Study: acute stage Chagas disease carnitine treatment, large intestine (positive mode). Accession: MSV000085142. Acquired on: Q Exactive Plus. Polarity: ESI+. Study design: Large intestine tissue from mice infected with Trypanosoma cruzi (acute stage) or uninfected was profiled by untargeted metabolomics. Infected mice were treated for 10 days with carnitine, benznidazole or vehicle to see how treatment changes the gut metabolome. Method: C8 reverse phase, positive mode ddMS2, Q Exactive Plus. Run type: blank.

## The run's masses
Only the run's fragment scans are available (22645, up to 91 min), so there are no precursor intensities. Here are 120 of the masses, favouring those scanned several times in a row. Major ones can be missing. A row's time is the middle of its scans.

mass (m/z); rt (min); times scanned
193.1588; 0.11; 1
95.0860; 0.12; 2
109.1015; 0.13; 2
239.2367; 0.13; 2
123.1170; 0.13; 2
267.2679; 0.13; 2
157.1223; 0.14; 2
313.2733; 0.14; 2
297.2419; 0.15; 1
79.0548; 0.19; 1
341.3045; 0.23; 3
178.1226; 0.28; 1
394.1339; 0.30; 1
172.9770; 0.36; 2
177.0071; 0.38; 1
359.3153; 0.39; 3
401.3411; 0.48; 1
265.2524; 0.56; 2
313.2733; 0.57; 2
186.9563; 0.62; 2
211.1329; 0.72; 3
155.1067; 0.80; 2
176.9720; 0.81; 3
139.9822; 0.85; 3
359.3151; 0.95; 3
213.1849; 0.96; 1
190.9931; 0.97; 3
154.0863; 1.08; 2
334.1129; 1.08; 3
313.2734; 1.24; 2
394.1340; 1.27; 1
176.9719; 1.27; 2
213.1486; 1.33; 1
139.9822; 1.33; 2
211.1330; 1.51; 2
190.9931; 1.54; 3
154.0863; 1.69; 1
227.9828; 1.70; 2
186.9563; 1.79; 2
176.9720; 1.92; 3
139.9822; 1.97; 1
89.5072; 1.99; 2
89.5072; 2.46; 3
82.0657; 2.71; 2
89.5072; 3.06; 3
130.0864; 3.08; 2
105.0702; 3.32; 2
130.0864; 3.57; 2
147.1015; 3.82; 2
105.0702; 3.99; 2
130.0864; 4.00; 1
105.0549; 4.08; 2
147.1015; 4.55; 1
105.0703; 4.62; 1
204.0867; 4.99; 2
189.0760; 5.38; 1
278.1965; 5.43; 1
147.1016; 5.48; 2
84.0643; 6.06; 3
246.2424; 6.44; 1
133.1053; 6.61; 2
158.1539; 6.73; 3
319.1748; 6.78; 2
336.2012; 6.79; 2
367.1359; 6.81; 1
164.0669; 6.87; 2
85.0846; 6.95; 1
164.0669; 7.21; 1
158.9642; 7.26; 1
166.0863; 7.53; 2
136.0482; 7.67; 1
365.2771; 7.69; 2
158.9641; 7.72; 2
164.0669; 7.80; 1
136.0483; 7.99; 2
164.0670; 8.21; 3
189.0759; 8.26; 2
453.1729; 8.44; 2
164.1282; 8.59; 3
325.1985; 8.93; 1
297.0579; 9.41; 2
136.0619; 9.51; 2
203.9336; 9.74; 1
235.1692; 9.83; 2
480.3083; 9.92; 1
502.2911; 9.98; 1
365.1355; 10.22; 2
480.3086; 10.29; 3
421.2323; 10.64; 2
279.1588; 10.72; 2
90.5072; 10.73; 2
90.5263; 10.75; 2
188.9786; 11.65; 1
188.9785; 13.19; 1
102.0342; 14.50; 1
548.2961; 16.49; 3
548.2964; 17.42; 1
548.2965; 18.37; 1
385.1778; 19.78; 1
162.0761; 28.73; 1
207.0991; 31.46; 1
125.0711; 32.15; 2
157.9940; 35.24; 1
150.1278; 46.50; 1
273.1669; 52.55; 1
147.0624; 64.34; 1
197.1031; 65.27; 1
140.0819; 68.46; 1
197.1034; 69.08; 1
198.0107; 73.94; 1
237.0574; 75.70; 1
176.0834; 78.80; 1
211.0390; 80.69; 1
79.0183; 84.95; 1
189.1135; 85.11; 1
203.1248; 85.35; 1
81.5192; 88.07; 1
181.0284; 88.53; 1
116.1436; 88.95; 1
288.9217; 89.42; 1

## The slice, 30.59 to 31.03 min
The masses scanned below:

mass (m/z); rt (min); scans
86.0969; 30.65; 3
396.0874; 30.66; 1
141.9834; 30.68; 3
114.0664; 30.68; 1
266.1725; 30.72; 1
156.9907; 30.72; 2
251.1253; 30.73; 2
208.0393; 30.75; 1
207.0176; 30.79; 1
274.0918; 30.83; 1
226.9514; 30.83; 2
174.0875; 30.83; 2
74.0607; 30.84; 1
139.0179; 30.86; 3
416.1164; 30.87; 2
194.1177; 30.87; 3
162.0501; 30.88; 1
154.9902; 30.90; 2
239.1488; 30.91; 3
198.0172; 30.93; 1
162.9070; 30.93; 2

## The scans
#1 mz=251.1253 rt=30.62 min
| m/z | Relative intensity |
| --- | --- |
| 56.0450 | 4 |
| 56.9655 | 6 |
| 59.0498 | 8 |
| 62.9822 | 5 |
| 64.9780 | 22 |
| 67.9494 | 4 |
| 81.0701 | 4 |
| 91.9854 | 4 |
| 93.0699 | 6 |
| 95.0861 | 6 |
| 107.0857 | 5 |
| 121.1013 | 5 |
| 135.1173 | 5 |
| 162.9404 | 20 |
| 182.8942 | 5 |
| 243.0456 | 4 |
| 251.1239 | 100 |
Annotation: Fragments with one fitting formula: 121.1013 C9H13+, 107.0857 C8H11+, 93.0699 C7H9+, 81.0701 C6H9+.

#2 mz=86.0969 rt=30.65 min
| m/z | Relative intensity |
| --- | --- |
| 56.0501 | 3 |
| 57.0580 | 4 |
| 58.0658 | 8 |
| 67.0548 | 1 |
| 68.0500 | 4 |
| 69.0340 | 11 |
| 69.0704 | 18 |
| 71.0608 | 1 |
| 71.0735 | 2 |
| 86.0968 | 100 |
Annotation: Precursor loses NH3 to 69.0704, C2H4 to 58.0658.

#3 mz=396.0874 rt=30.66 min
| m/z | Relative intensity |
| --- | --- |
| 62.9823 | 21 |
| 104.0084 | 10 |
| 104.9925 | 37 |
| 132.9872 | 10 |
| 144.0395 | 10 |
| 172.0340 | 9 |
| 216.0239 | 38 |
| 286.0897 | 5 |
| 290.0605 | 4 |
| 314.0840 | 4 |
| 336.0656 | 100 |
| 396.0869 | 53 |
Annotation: Precursor loses C2H4O2 to 336.0656, C6H12O6 to 216.0239.

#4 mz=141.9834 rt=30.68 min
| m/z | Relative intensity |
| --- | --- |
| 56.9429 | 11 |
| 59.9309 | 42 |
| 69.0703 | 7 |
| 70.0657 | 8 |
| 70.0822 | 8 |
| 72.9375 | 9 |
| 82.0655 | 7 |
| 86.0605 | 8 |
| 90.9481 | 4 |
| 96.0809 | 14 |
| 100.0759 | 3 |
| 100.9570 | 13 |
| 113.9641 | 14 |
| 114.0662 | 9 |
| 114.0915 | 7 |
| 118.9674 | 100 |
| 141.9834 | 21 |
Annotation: Reads as inorganic or metal-containing ion. This scan alone may not settle the call. Confidence 0.75.

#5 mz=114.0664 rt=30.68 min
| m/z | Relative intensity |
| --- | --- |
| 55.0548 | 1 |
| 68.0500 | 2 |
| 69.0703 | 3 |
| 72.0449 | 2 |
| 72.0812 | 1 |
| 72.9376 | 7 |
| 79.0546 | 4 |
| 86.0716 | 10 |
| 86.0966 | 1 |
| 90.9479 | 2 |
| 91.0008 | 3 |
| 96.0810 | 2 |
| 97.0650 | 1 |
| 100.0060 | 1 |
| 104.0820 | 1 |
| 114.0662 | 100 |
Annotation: [M+H]+ of C4H7N3O; a weak lead is Creatinine, CN1CC(=O)NC1=N or something close to it.

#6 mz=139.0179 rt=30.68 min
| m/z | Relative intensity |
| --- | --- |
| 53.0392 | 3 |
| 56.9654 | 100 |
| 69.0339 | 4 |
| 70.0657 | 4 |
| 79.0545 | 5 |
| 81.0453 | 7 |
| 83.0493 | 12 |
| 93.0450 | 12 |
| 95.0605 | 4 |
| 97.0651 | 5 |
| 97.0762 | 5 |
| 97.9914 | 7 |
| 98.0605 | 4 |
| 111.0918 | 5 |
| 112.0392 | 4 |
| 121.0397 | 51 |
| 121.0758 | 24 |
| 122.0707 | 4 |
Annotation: No confident match or formula.

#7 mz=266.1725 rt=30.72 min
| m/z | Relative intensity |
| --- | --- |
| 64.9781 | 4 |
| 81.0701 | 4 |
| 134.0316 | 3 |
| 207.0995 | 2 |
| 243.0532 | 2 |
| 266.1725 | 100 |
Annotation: The ion is C13H25NNaO3+. Another ion of the same compound would help confirm this.

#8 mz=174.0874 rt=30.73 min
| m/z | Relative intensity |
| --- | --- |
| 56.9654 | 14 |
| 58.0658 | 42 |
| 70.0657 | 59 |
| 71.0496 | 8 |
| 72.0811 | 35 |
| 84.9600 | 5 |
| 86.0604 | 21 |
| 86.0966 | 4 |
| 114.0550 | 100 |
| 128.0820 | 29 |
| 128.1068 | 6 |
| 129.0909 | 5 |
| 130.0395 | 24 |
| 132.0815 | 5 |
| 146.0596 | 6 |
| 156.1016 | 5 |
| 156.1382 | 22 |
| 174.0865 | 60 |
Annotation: Best ion formula, uncertain: C6H12N3O3+. This spectrum alone may not be enough to confirm it. Confidence 0.75.
Chance of each structure for C6H11N3O3 [M+H]+: 2-oxoarginine, N=C(N)NCCCC(=O)C(=O)O (0.16); 5-(hydrazinylmethylideneamino)-2-oxopentanoic acid, NN=CNCCCC(=O)C(=O)O (0.04); not listed (0.80)
Peak assignments: 58.0658 C3H8N+; 70.0657 C4H8N+; 71.0496 C4H7O+; 72.0811 C4H10N+; 86.0604 C4H8NO+ (C2H4N2O2 lost); 114.0550 C5H8NO2+ (CH4N2O lost); 128.0820 C5H10N3O+ (CH2O2 lost); 174.0865 C6H12N3O3+ (precursor)

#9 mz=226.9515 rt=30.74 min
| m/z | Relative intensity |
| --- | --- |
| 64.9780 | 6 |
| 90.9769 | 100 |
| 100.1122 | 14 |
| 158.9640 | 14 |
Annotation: Reads as salt cluster ion. Confidence 0.97.

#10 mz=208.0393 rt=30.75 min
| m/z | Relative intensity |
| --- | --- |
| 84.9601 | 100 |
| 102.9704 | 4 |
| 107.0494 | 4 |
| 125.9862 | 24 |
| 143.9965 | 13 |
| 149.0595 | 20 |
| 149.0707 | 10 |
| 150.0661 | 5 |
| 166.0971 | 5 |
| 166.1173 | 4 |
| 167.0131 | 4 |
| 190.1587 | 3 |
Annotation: Reads as inorganic or metal-containing ion. Confidence 0.80.

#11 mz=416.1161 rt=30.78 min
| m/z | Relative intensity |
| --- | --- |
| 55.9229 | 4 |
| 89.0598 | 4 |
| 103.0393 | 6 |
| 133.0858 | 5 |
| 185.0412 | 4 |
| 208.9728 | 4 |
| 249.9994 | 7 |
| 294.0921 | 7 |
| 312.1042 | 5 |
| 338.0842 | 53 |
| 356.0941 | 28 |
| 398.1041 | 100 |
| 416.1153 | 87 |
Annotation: Ion C15H23NNaO11+, likely [M+Na]+ of C15H23NO11; structure open.

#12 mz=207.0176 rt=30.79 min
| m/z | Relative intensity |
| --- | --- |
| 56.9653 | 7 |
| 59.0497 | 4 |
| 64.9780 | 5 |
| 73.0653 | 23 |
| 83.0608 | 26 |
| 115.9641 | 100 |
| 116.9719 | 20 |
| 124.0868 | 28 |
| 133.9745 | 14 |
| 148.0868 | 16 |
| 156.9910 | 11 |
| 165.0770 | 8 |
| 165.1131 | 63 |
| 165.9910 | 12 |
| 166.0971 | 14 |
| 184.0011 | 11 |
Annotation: Fragments with one fitting formula: 83.0608 C4H7N2+.

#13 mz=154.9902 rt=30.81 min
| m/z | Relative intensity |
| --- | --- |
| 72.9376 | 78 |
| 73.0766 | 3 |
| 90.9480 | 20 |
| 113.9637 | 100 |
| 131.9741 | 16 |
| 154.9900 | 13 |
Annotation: Reads as inorganic or metal-containing ion. Confidence 0.80.

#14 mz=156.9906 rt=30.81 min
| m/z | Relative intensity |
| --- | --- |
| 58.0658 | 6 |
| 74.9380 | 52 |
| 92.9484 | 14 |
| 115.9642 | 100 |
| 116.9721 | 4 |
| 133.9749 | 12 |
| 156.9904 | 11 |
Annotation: Reads as inorganic or metal-containing ion. Confidence 0.80.

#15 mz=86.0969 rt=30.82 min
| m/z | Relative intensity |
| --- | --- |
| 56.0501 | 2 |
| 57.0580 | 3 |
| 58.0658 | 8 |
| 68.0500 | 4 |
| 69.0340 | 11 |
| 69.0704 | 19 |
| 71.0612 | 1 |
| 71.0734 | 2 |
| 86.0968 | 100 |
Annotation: Precursor loses NH3 to 69.0704, C2H4 to 58.0658.

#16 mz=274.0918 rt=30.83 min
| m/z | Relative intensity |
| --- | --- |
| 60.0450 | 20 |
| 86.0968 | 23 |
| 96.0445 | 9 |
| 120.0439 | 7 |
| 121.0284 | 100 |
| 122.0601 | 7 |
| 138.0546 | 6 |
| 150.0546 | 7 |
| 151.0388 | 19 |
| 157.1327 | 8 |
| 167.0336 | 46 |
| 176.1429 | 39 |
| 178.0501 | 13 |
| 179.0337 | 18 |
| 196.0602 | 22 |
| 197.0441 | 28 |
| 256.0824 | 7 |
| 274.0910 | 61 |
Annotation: Ion C11H16NO7+, likely [M+H-2H2O]+ of C11H19NO9; structure open. Confidence 0.89.
Peak assignments: 60.0450 C2H6NO+; 86.0968 C5H12N+; 96.0445 C5H6NO+; 120.0439 C7H6NO+; 121.0284 C7H5O2+; 122.0601 C7H8NO+; 138.0546 C7H8NO2+; 150.0546 C8H8NO2+; 151.0388 C8H7O3+; 167.0336 C8H7O4+; 178.0501 C9H8NO3+; 179.0337 C9H7O4+; 196.0602 C9H10NO4+ (C2H6O3 lost); 197.0441 C9H9O5+ (C2H7NO2 lost); 256.0824 C11H14NO6+ (H2O lost); 274.0910 C11H16NO7+ (precursor)

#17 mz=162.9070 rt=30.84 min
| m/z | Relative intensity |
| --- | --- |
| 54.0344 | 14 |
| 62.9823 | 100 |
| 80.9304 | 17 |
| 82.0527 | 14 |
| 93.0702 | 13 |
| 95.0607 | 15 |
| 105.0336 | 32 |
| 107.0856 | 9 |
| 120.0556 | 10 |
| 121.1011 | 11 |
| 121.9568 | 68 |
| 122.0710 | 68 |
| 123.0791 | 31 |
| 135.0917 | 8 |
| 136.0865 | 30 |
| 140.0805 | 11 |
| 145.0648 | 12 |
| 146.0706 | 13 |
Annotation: Unknown.

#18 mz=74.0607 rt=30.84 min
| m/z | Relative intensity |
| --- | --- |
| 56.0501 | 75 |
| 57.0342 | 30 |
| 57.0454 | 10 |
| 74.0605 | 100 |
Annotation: Best ion formula, uncertain: C3H8NO+. Confidence 0.89.
Chance of each structure for C3H7NO [M+H]+: 2-aminoprop-2-en-1-ol, C=C(N)CO (0.15); N-Methylacetamide, CNC(C)=O (0.11); Propanamide, CCC(N)=O (0.09); 3-aminoprop-2-en-1-ol, NC=CCO (0.08); Aminoacetone, CC(=O)CN (0.07); not listed (0.50)
Peak assignments: 56.0501 C3H6N+ (H2O lost); 57.0342 C3H5O+ (NH3 lost); 74.0605 C3H8NO+ (precursor)

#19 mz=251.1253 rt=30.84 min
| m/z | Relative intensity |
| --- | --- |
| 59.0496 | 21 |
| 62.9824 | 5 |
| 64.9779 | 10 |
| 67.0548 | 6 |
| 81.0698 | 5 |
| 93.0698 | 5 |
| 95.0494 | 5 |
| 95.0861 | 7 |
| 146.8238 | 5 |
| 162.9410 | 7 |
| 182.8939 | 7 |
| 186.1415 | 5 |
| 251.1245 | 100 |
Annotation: Best ion formula, uncertain: C12H20NaO4+. This spectrum alone may not be enough to confirm it. Confidence 0.53.
Peak assignments: 59.0496 C3H7O+; 67.0548 C5H7+; 81.0698 C6H9+; 93.0698 C7H9+; 95.0494 C6H7O+; 95.0861 C7H11+; 251.1245 C12H20NaO4+ (precursor)

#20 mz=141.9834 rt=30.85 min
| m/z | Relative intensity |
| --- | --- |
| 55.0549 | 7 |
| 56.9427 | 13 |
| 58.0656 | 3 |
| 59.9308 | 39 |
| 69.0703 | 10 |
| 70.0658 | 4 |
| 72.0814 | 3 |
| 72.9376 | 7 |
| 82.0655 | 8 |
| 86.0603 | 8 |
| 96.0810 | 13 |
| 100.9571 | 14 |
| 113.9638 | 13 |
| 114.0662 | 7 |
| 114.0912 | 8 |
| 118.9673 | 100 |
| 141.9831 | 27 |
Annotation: Reads as inorganic or metal-containing ion. This scan alone may not settle the call. Confidence 0.70.

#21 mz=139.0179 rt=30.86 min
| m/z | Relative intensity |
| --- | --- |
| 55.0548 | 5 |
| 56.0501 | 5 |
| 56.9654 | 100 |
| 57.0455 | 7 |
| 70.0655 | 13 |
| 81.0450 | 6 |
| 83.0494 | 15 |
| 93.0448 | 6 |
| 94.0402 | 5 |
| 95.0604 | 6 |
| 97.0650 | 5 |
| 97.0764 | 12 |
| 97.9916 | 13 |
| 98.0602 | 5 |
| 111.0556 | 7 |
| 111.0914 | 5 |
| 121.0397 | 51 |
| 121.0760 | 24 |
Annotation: Unknown.

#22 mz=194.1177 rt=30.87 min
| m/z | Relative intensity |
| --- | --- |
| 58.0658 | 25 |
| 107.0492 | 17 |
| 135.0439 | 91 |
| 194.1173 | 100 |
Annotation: Tentatively (4-carboxyphenyl)methyl-trimethylazanium, C[N+](C)(C)Cc1ccc(C(=O)O)cc1 (C11H16NO2, [M]+). Confidence 0.58.
Chance of each structure for C11H16NO2 [M]+: (4-carboxyphenyl)methyl-trimethylazanium, C[N+](C)(C)Cc1ccc(C(=O)O)cc1 (0.58); (3-carboxyphenyl)methyl-trimethylazanium, C[N+](C)(C)Cc1cccc(C(=O)O)c1 (0.06); not listed (0.36)
Peak assignments: 58.0658 C3H8N+; 107.0492 C7H7O+ (C4H9NO lost); 135.0439 C8H7O2+ (C3H9N lost); 194.1173 C11H16NO2+ (precursor)

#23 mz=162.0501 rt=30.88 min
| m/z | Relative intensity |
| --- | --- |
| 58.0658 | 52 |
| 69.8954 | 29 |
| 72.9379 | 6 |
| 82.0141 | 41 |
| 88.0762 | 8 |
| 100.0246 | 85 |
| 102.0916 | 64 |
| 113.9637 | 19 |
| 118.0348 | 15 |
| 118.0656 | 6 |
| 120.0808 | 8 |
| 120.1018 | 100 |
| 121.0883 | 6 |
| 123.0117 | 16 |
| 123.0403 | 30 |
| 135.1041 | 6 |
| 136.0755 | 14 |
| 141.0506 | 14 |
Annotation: No confident match or formula.

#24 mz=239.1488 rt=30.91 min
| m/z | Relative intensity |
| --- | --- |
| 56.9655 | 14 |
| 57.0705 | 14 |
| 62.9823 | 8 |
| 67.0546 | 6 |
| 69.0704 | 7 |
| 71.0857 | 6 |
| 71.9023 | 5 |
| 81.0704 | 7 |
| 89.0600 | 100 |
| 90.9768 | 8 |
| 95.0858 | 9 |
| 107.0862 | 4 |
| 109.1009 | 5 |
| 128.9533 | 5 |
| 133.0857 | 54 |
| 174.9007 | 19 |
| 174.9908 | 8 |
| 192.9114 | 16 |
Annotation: [M+H]+ of C10H22O6; probably pentaethylene glycol, OCCOCCOCCOCCOCCO or a near isomer. Confidence 0.87. Class: Organooxygen compounds.
Chance of each structure for C10H22O6 [M+H]+: pentaethylene glycol, OCCOCCOCCOCCOCCO (0.42); not listed (0.58)
Peak assignments: 57.0705 C4H9+; 67.0546 C5H7+; 69.0704 C5H9+; 71.0857 C5H11+; 81.0704 C6H9+; 89.0600 C4H9O2+; 95.0858 C7H11+; 107.0862 C8H11+; 109.1009 C8H13+; 133.0857 C6H13O3+

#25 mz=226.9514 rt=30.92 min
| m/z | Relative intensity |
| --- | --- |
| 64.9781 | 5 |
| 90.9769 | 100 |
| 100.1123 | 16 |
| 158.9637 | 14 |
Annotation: Reads as salt cluster ion. Confidence 0.97.

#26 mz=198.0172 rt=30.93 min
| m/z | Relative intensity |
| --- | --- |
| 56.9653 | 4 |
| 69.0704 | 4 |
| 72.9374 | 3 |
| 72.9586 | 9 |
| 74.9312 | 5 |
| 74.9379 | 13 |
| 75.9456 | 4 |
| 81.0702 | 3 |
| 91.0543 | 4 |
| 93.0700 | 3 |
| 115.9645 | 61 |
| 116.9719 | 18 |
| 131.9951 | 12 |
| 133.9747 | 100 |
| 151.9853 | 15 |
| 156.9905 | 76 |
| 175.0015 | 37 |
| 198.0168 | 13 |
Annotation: Reads as inorganic or metal-containing ion. Confidence 0.80.

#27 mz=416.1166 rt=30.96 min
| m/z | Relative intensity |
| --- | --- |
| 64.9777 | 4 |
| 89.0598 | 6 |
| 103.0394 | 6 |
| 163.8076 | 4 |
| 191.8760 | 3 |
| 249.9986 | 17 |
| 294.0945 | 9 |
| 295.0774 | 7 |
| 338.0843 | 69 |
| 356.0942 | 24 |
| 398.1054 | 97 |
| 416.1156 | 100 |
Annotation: Ion C15H23NNaO11+, likely [M+Na]+ of C15H23NO11; structure open. Confidence 0.75.
Chance of each structure for C15H23NO11 [M+Na]+: CC(=O)NC1C(O)CC(O)(C(=O)O)OC1C(OC(C)=O)C(O)COC(C)=O (0.13); CC(=O)NC1C(O)CC(O)(C(=O)O)OC1C(O)C(COC(C)=O)OC(C)=O (0.08); CC(=O)NC(C(O)CC(=O)C(=O)O)C(O)C(OC(C)=O)C(O)COC(C)=O (0.04); CC(=O)NC1C(OC(C)=O)CC(O)(C(=O)O)OC1C(O)C(O)COC(C)=O (in silico) (0.03); not listed (0.72)
Peak assignments: 89.0598 C4H9O2+; 103.0394 C4H7O3+; 294.0945 C12H17NNaO6+; 338.0843 C13H17NNaO8+ (C2H6O3 lost); 398.1054 C15H21NNaO10+ (H2O lost); 416.1156 C15H23NNaO11+ (precursor)

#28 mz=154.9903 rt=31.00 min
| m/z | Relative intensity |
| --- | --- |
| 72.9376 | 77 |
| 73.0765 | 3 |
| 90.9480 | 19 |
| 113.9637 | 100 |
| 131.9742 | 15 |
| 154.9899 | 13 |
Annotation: Reads as inorganic or metal-containing ion. Confidence 0.80.

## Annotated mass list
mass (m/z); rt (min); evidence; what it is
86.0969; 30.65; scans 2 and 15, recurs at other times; unassigned (perhaps background, or a peak's tail)
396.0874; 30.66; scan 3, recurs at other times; unassigned (perhaps background, or a peak's tail)
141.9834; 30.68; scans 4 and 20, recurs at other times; probably an inorganic or metal-containing ion (perhaps background, or a peak's tail)
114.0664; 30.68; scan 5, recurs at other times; tentatively Creatinine or an isomer, C4H7N3O [M+H]+ (perhaps background, or a peak's tail)
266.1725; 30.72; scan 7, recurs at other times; probably C13H25NNaO3+ (perhaps background, or a peak's tail)
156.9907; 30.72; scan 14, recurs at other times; probably an inorganic or metal-containing ion (perhaps background, or a peak's tail)
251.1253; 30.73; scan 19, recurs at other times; tentatively C12H20NaO4+ (perhaps background, or a peak's tail)
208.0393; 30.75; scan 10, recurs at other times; probably an inorganic or metal-containing ion (perhaps background, or a peak's tail)
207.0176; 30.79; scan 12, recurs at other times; unassigned (perhaps background, or a peak's tail)
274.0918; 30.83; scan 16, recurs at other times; probably C11H19NO9 [M+H-2H2O]+ (perhaps background, or a peak's tail)
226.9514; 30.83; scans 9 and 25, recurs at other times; probably a salt cluster ion (perhaps background, or a peak's tail)
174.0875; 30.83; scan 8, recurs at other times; tentatively C6H12N3O3+ (perhaps background, or a peak's tail)
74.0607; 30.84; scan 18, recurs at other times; tentatively C3H8NO+ (perhaps background, or a peak's tail)
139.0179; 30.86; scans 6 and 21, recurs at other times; unassigned (perhaps background, or a peak's tail)
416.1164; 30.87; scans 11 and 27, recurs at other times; probably C15H23NO11 [M+Na]+ (perhaps background, or a peak's tail)
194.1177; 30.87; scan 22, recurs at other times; tentatively (4-carboxyphenyl)methyl-trimethylazanium, C11H16NO2 [M]+, usually a lab contaminant (perhaps background, or a peak's tail)
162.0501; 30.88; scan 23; unassigned
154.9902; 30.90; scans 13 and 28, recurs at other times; probably an inorganic or metal-containing ion (perhaps background, or a peak's tail)
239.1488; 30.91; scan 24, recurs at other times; likely pentaethylene glycol or an isomer, C10H22O6 [M+H]+, usually a lab contaminant (perhaps background, or a peak's tail)
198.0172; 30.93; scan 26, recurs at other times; probably an inorganic or metal-containing ion (perhaps background, or a peak's tail)
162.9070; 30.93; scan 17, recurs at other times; unassigned (perhaps background, or a peak's tail)